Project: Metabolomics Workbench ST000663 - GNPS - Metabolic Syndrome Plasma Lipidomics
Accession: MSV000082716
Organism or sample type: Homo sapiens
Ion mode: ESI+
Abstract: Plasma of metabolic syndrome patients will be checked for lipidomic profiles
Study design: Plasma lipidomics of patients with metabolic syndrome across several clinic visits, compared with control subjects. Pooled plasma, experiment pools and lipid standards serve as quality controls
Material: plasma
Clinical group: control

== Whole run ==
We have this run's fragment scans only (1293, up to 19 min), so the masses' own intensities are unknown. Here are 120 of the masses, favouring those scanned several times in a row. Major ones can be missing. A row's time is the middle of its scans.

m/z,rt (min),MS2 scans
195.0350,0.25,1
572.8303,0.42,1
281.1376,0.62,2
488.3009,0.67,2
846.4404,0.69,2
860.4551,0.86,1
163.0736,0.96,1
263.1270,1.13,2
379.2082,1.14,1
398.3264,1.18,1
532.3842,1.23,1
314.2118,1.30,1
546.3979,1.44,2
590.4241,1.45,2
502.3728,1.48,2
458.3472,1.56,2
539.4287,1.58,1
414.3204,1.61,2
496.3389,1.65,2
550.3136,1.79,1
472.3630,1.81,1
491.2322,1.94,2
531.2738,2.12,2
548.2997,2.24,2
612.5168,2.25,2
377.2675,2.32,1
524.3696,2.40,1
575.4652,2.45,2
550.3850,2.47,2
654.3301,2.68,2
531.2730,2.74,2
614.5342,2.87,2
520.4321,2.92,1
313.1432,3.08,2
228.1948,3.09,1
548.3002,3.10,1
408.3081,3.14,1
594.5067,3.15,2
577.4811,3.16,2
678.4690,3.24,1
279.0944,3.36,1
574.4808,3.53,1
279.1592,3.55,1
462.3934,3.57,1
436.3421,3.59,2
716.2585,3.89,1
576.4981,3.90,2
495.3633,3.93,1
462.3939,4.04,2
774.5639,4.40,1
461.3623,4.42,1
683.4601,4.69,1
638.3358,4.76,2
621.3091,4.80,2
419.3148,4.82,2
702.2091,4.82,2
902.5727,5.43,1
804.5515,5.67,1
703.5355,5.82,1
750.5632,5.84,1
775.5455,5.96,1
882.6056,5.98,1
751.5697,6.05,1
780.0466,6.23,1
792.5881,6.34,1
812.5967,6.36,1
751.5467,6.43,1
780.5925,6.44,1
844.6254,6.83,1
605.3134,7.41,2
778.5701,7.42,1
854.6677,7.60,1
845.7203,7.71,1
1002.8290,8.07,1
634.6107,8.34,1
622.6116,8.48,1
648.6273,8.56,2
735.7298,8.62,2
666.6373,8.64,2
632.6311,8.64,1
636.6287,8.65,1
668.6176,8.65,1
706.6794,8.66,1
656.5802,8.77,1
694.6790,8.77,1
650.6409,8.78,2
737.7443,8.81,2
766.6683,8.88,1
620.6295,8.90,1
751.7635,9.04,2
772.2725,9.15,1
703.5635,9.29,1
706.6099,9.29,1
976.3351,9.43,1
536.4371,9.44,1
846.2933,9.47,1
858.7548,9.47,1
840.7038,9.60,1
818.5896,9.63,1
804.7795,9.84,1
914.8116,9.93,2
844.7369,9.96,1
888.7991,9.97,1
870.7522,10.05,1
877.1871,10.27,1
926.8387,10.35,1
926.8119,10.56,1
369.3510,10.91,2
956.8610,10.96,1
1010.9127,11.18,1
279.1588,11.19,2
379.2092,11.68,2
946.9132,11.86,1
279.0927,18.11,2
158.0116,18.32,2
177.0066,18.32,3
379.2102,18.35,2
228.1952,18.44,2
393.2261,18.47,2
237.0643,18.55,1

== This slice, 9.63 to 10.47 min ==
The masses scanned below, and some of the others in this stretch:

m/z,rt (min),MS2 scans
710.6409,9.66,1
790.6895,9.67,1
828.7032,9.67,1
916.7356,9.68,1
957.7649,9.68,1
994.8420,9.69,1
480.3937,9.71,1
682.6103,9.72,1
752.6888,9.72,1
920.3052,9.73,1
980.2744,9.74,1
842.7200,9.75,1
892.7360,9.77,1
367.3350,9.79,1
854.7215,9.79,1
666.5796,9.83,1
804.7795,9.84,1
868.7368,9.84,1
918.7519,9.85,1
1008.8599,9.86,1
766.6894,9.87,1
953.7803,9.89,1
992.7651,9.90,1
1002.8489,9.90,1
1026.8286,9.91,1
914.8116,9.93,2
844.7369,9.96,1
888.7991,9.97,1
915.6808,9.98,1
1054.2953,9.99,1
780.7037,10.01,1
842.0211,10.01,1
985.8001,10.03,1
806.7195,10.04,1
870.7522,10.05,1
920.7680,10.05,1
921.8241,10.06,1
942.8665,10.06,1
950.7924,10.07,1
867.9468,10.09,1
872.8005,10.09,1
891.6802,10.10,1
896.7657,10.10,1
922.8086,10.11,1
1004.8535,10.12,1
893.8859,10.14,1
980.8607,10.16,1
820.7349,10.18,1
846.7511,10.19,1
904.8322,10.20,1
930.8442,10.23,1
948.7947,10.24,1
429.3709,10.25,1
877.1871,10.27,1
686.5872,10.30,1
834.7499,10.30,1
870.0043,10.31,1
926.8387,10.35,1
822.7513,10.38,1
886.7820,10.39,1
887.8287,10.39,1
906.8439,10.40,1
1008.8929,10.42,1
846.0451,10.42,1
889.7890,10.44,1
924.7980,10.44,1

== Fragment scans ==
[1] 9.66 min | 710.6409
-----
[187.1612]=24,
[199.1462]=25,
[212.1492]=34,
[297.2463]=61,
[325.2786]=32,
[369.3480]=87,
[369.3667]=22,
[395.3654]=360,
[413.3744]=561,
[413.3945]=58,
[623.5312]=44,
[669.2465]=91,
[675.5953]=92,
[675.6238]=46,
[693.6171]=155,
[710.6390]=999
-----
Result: Tentative formulas, best first: C42H84N3O5+ 0.10. Precursor loses NH3 to 693.6171.

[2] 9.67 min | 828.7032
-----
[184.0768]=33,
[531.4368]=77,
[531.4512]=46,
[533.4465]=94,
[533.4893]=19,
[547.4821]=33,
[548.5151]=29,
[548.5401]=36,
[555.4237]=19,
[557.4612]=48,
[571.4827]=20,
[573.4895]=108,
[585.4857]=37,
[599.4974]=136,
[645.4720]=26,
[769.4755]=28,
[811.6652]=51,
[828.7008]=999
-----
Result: Best ion formula, uncertain: C52H94NO6+. Likely class: Glycerolipids.
Assigned peaks:
184.0768 C12H10NO+
533.4465 C33H59NO4+•
533.4893 C35H65O3+
548.5401 C36H70NO2+
573.4895 C37H65O4+
585.4857 C38H65O4+
828.7008 precursor

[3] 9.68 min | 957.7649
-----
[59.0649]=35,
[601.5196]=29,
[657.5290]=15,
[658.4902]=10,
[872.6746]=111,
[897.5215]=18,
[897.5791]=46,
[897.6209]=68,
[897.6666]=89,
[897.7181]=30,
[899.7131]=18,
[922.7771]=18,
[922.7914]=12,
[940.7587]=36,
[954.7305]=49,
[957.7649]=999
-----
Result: The ion is C61H101N2O6+. Another ion of the same compound would help confirm this.

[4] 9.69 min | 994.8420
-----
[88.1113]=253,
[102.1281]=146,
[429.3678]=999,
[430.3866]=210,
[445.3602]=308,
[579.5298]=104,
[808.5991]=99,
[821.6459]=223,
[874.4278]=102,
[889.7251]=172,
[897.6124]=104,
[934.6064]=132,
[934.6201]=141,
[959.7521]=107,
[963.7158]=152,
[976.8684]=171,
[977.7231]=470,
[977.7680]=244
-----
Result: Low-mass fragments fit 102.1281 C6H16N+, 88.1113 C5H14N+.

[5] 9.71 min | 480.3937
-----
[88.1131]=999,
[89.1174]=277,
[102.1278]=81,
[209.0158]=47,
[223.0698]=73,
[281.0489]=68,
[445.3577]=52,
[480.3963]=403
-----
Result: Low-mass fragments fit 102.1278 C6H16N+, 88.1131 C5H14N+.

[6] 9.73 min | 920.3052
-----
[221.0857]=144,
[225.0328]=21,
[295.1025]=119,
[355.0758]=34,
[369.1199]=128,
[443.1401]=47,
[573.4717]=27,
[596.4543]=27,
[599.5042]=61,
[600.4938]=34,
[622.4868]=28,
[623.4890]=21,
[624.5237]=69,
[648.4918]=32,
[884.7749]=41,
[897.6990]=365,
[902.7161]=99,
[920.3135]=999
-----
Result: Likely siloxane background ion. This scan alone may not settle the call.

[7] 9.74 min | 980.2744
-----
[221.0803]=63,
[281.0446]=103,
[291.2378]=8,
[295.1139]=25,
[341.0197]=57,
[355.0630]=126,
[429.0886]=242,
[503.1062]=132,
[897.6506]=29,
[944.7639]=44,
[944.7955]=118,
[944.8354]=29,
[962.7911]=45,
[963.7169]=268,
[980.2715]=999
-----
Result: Likely siloxane background ion.

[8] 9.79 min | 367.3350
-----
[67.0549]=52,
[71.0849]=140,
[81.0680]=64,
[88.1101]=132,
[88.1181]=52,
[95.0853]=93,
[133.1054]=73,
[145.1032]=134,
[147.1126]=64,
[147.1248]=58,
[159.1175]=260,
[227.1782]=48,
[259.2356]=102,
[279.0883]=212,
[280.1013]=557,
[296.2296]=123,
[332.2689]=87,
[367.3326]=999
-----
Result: Low-mass fragments fit 159.1175 C12H15+, 147.1248 C5H15N4O+, 147.1126 C6H15N2O2+, 95.0853 C7H11+, 71.0849 C5H11+, 67.0549 C5H7+.

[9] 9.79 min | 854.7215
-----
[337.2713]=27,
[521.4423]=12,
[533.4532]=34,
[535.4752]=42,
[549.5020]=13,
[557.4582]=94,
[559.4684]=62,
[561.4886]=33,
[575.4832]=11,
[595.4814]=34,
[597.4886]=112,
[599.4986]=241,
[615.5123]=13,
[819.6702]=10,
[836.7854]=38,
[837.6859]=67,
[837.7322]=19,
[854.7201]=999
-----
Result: The ion is C54H96NO6+.
Assigned peaks:
337.2713 C21H37O3+
533.4532 C34H61O4+
549.5020 C39H65O+
557.4582 C36H61O4+
559.4684 C36H63O4+
561.4886 C36H65O4+
595.4814 C35H65NO6+•
597.4886 C39H65O4+
854.7201 precursor

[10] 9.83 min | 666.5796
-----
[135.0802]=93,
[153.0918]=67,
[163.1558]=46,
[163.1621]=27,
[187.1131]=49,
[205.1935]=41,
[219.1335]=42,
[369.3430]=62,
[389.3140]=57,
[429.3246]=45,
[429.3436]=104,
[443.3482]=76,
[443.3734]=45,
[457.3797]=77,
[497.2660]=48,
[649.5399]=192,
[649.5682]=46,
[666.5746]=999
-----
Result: Low-mass fragments fit 163.1558 C6H19N4O+, 153.0918 C9H13O2+.

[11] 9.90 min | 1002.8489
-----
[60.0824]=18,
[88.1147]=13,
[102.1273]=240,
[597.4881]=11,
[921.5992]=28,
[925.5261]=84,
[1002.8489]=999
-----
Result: Best ion formula, uncertain: C65H112NO6+. This scan alone may not settle the call.
Assigned peaks:
597.4881 C39H65O4+
1002.8489 precursor

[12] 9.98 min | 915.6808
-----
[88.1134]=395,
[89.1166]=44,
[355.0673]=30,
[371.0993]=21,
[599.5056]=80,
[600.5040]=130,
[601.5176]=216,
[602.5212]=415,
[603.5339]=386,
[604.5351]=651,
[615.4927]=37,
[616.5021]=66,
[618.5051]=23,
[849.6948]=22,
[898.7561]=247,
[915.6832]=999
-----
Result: Likely siloxane background ion. This scan alone may not settle the call.

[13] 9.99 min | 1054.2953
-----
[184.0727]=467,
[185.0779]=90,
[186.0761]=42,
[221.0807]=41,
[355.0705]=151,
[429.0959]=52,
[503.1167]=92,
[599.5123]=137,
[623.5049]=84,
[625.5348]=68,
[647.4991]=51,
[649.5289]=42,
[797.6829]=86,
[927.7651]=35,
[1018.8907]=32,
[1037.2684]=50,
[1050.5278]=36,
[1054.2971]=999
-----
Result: Likely siloxane background ion. This scan alone may not settle the call.

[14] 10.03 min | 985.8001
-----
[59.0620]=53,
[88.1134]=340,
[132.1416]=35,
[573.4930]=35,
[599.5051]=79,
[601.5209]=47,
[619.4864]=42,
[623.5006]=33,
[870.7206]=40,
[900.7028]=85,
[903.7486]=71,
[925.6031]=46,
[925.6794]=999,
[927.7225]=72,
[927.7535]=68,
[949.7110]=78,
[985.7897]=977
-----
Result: Best ion formula, uncertain: C63H105N2O6+. Another ion of the same compound would help confirm this.

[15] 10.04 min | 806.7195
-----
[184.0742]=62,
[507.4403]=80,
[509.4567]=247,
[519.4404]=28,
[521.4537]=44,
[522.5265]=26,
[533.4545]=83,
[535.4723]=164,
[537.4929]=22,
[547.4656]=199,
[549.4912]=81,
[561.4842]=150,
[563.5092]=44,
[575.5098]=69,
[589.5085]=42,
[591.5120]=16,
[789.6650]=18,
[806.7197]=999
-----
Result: The ion is C50H96NO6+. Likely class: Glycerolipids.
Assigned peaks:
507.4403 C32H59O4+
509.4567 C32H61O4+
519.4404 C33H59O4+
521.4537 C33H61O4+
522.5265 C34H68NO2+
533.4545 C34H61O4+
535.4723 C34H63O4+
549.4912 C35H65O4+
561.4842 C36H65O4+
589.5085 C37H67NO4+•
806.7197 precursor

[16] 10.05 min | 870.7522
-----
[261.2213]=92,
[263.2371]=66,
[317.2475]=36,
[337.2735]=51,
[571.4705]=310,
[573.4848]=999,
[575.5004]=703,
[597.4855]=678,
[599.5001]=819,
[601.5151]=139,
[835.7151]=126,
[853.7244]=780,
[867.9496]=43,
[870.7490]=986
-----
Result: Lipid: TG 52:5 (C55H96O6, [M+NH4]+).
Assigned peaks:
261.2213 C18H29O+
263.2371 C18H31O+
337.2735 C21H37O3+
571.4705 C37H63O4+
573.4848 C37H65O4+
575.5004 C37H67O4+
597.4855 C39H65O4+
599.5001 C39H67O4+
601.5151 C39H69O4+
835.7151 C55H95O5+
853.7244 C55H97O6+
870.7490 precursor

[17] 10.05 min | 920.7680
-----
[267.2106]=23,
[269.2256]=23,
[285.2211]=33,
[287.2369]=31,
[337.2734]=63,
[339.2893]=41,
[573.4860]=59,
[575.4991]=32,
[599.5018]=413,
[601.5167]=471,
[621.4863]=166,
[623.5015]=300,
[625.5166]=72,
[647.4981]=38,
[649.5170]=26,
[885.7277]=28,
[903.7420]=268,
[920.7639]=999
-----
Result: triacylglycerol; TG 56:8; C59H98O6; [M+NH4]+. Sum composition; the individual chains are not resolved.
Assigned peaks:
267.2106 C20H27+
269.2256 C20H29+
285.2211 C20H29O+
287.2369 C20H31O+
337.2734 C21H37O3+
339.2893 C21H39O3+
573.4860 C37H65O4+
599.5018 C39H67O4+
601.5167 C39H69O4+
621.4863 C41H65O4+
623.5015 C41H67O4+
625.5166 C41H69O4+
649.5170 C43H69O4+
885.7277 C59H97O5+
903.7420 C59H99O6+
920.7639 precursor

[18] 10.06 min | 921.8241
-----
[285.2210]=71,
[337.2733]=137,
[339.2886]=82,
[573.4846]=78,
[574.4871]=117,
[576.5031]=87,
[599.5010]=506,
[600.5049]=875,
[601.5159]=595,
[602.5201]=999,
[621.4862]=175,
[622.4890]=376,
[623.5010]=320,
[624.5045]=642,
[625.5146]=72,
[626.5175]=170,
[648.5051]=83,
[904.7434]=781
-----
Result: Best ion formula, uncertain: C59H110NaO5+.
Assigned peaks:
285.2210 C20H29O+
623.5010 C39H68NaO4+
624.5045 C39H69NaO4+•
625.5146 C39H70NaO4+

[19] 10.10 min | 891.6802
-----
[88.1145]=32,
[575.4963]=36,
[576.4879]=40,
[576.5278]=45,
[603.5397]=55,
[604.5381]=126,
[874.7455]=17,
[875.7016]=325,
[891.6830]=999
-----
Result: Elutes with scan 16, and together they fit one molecule, C55H96O6, as [M+NH4]+ there and [M+K]+ here. That would make the ion C55H96KO6+.

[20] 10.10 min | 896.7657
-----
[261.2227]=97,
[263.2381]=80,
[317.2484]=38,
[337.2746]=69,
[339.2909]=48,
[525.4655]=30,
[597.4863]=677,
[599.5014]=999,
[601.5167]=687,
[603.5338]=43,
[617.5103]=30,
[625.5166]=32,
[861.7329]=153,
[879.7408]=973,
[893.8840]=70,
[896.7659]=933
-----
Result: Level 3: TG 54:6 | C57H98O6 | [M+NH4]+.
Assigned peaks:
261.2227 C18H29O+
263.2381 C18H31O+
337.2746 C21H37O3+
339.2909 C21H39O3+
597.4863 C39H65O4+
599.5014 C39H67O4+
601.5167 C39H69O4+
603.5338 C39H71O4+
861.7329 C57H97O5+
879.7408 C57H99O6+
896.7659 precursor

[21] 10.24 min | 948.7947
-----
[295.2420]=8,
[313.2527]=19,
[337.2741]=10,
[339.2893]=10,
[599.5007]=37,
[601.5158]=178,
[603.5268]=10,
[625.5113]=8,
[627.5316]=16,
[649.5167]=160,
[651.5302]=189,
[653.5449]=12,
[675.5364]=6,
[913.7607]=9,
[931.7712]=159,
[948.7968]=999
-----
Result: Level 3: TG 58:8 | C61H102O6 | [M+NH4]+. Sum composition; the individual chains are not resolved.
Assigned peaks:
295.2420 C22H31+
313.2527 C22H33O+
337.2741 C21H37O3+
339.2893 C21H39O3+
599.5007 C39H67O4+
601.5158 C39H69O4+
627.5316 C41H71O4+
649.5167 C43H69O4+
651.5302 C43H71O4+
913.7607 C61H101O5+
931.7712 C61H103O6+
948.7968 precursor

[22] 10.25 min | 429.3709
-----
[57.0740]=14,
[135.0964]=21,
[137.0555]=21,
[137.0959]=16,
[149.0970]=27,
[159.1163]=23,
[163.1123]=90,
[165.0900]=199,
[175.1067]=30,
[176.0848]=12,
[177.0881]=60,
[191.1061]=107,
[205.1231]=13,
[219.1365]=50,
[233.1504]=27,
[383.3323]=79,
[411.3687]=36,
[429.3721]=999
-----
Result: Best ion formula, uncertain: C29H49O2+. This spectrum alone may not be enough to confirm it.
Assigned peaks:
137.0959 C9H13O+
149.0970 C10H13O+
159.1163 C12H15+
163.1123 C11H15O+
165.0900 C10H13O2+
191.1061 C12H15O2+
205.1231 C13H17O2+
219.1365 C14H19O2+
383.3323 C27H43O+
429.3721 precursor
Structure candidates for C29H48O2 [M+H]+, most likely first:
CCC(CCC(C)C1CCC2C3C(=O)C=C4CC(O)CCC4(C)C3CCC12C)C(C)C 0.16
not listed 0.84

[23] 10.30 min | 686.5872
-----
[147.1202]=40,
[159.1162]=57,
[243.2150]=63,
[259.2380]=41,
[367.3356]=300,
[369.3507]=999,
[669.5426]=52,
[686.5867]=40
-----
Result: Lipid: CE 20:6 (C47H72O2, [M+NH4]+). Double-bond position and branching are not determined.
Assigned peaks:
159.1162 C12H15+
367.3356 C27H43+
369.3507 C27H45+
686.5867 precursor

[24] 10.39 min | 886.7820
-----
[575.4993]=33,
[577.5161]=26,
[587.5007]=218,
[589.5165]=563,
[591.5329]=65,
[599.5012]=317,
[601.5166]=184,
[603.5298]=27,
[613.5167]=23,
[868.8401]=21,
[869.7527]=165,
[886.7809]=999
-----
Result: Level 3: TG 53:4 | C56H100O6 | [M+NH4]+.
Assigned peaks:
575.4993 C37H67O4+
577.5161 C37H69O4+
587.5007 C38H67O4+
589.5165 C38H69O4+
591.5329 C38H71O4+
599.5012 C39H67O4+
601.5166 C39H69O4+
613.5167 C40H69O4+
886.7809 precursor

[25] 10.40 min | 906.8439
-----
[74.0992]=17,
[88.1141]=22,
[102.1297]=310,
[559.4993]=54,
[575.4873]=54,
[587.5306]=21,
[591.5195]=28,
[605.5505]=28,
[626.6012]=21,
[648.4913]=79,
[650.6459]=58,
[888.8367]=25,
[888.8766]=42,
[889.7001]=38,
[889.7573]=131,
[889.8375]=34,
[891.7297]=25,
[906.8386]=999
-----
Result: Best ion formula, uncertain: C57H112NO6+.

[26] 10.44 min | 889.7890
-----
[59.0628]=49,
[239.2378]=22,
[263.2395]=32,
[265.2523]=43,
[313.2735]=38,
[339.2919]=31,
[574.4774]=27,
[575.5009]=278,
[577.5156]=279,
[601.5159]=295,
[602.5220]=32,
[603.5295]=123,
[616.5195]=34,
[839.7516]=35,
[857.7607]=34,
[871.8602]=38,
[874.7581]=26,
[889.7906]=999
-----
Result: Best ion formula, uncertain: C55H105N2O6+. Another ion of the same compound would help confirm this.
Assigned peaks:
239.2378 C16H31O+
265.2523 C18H33O+
313.2735 C19H37O3+
339.2919 C24H37N+•
603.5295 C34H71N2O6+
616.5195 C38H68N2O4+•
889.7906 precursor

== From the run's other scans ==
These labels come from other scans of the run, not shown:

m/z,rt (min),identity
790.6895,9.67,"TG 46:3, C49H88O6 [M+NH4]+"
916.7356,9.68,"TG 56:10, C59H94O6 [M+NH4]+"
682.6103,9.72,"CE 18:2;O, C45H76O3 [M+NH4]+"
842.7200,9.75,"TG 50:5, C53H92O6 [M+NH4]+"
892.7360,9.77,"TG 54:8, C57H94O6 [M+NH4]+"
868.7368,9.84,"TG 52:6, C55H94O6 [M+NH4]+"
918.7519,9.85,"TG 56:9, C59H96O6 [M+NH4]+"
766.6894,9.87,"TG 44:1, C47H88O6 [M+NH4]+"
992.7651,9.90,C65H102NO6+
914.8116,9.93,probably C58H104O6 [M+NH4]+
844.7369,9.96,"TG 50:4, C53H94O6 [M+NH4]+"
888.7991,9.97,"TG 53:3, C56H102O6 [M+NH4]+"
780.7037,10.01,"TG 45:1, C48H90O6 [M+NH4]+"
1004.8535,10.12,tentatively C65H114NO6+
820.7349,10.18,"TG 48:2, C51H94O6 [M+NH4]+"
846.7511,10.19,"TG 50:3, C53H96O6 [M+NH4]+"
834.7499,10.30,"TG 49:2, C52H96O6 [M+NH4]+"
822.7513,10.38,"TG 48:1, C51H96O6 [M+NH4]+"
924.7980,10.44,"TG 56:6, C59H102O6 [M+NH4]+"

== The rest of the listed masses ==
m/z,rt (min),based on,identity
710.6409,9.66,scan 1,not assigned
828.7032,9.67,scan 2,tentatively C52H94NO6+
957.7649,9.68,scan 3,probably C61H101N2O6+
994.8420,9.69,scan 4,not assigned
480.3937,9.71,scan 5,not assigned
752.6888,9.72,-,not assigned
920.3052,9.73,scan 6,probably a siloxane background ion
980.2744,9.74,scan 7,probably a siloxane background ion
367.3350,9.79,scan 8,not assigned
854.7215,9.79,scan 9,C54H96NO6+
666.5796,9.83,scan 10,not assigned
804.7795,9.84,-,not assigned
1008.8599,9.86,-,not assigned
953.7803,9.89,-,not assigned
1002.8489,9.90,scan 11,tentatively C65H112NO6+
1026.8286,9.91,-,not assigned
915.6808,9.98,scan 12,probably a siloxane background ion
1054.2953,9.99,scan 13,probably a siloxane background ion
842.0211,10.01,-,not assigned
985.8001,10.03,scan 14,tentatively C63H105N2O6+
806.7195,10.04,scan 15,C50H96NO6+
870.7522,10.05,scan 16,"TG 52:5, C55H96O6 [M+NH4]+"
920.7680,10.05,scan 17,"TG 56:8, C59H98O6 [M+NH4]+"
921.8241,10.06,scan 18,tentatively C59H110NaO5+
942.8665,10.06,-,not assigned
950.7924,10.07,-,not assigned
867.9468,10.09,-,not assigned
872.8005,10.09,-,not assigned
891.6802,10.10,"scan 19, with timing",probably [M+K]+ of the molecule that gives 870.7522 (TG 52:5)
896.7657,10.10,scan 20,"TG 54:6, C57H98O6 [M+NH4]+"
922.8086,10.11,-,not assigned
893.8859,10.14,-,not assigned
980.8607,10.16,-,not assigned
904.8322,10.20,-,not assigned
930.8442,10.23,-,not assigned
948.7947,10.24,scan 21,"TG 58:8, C61H102O6 [M+NH4]+"
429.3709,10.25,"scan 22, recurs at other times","tentatively C29H49O2+ (perhaps background, or a peak's tail)"
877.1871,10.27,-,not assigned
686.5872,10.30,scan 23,"CE 20:6, C47H72O2 [M+NH4]+"
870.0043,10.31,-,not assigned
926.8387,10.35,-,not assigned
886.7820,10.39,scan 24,"TG 53:4, C56H100O6 [M+NH4]+"
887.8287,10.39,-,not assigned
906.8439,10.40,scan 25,tentatively C57H112NO6+
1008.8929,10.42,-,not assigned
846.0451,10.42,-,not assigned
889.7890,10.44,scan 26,tentatively C55H105N2O6+

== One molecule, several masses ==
- At 10.05 min, 2 masses probably come from one molecule, TG 52:5 (C55H96O6): 870.7522 [M+NH4]+ and 891.6802 [M+K]+.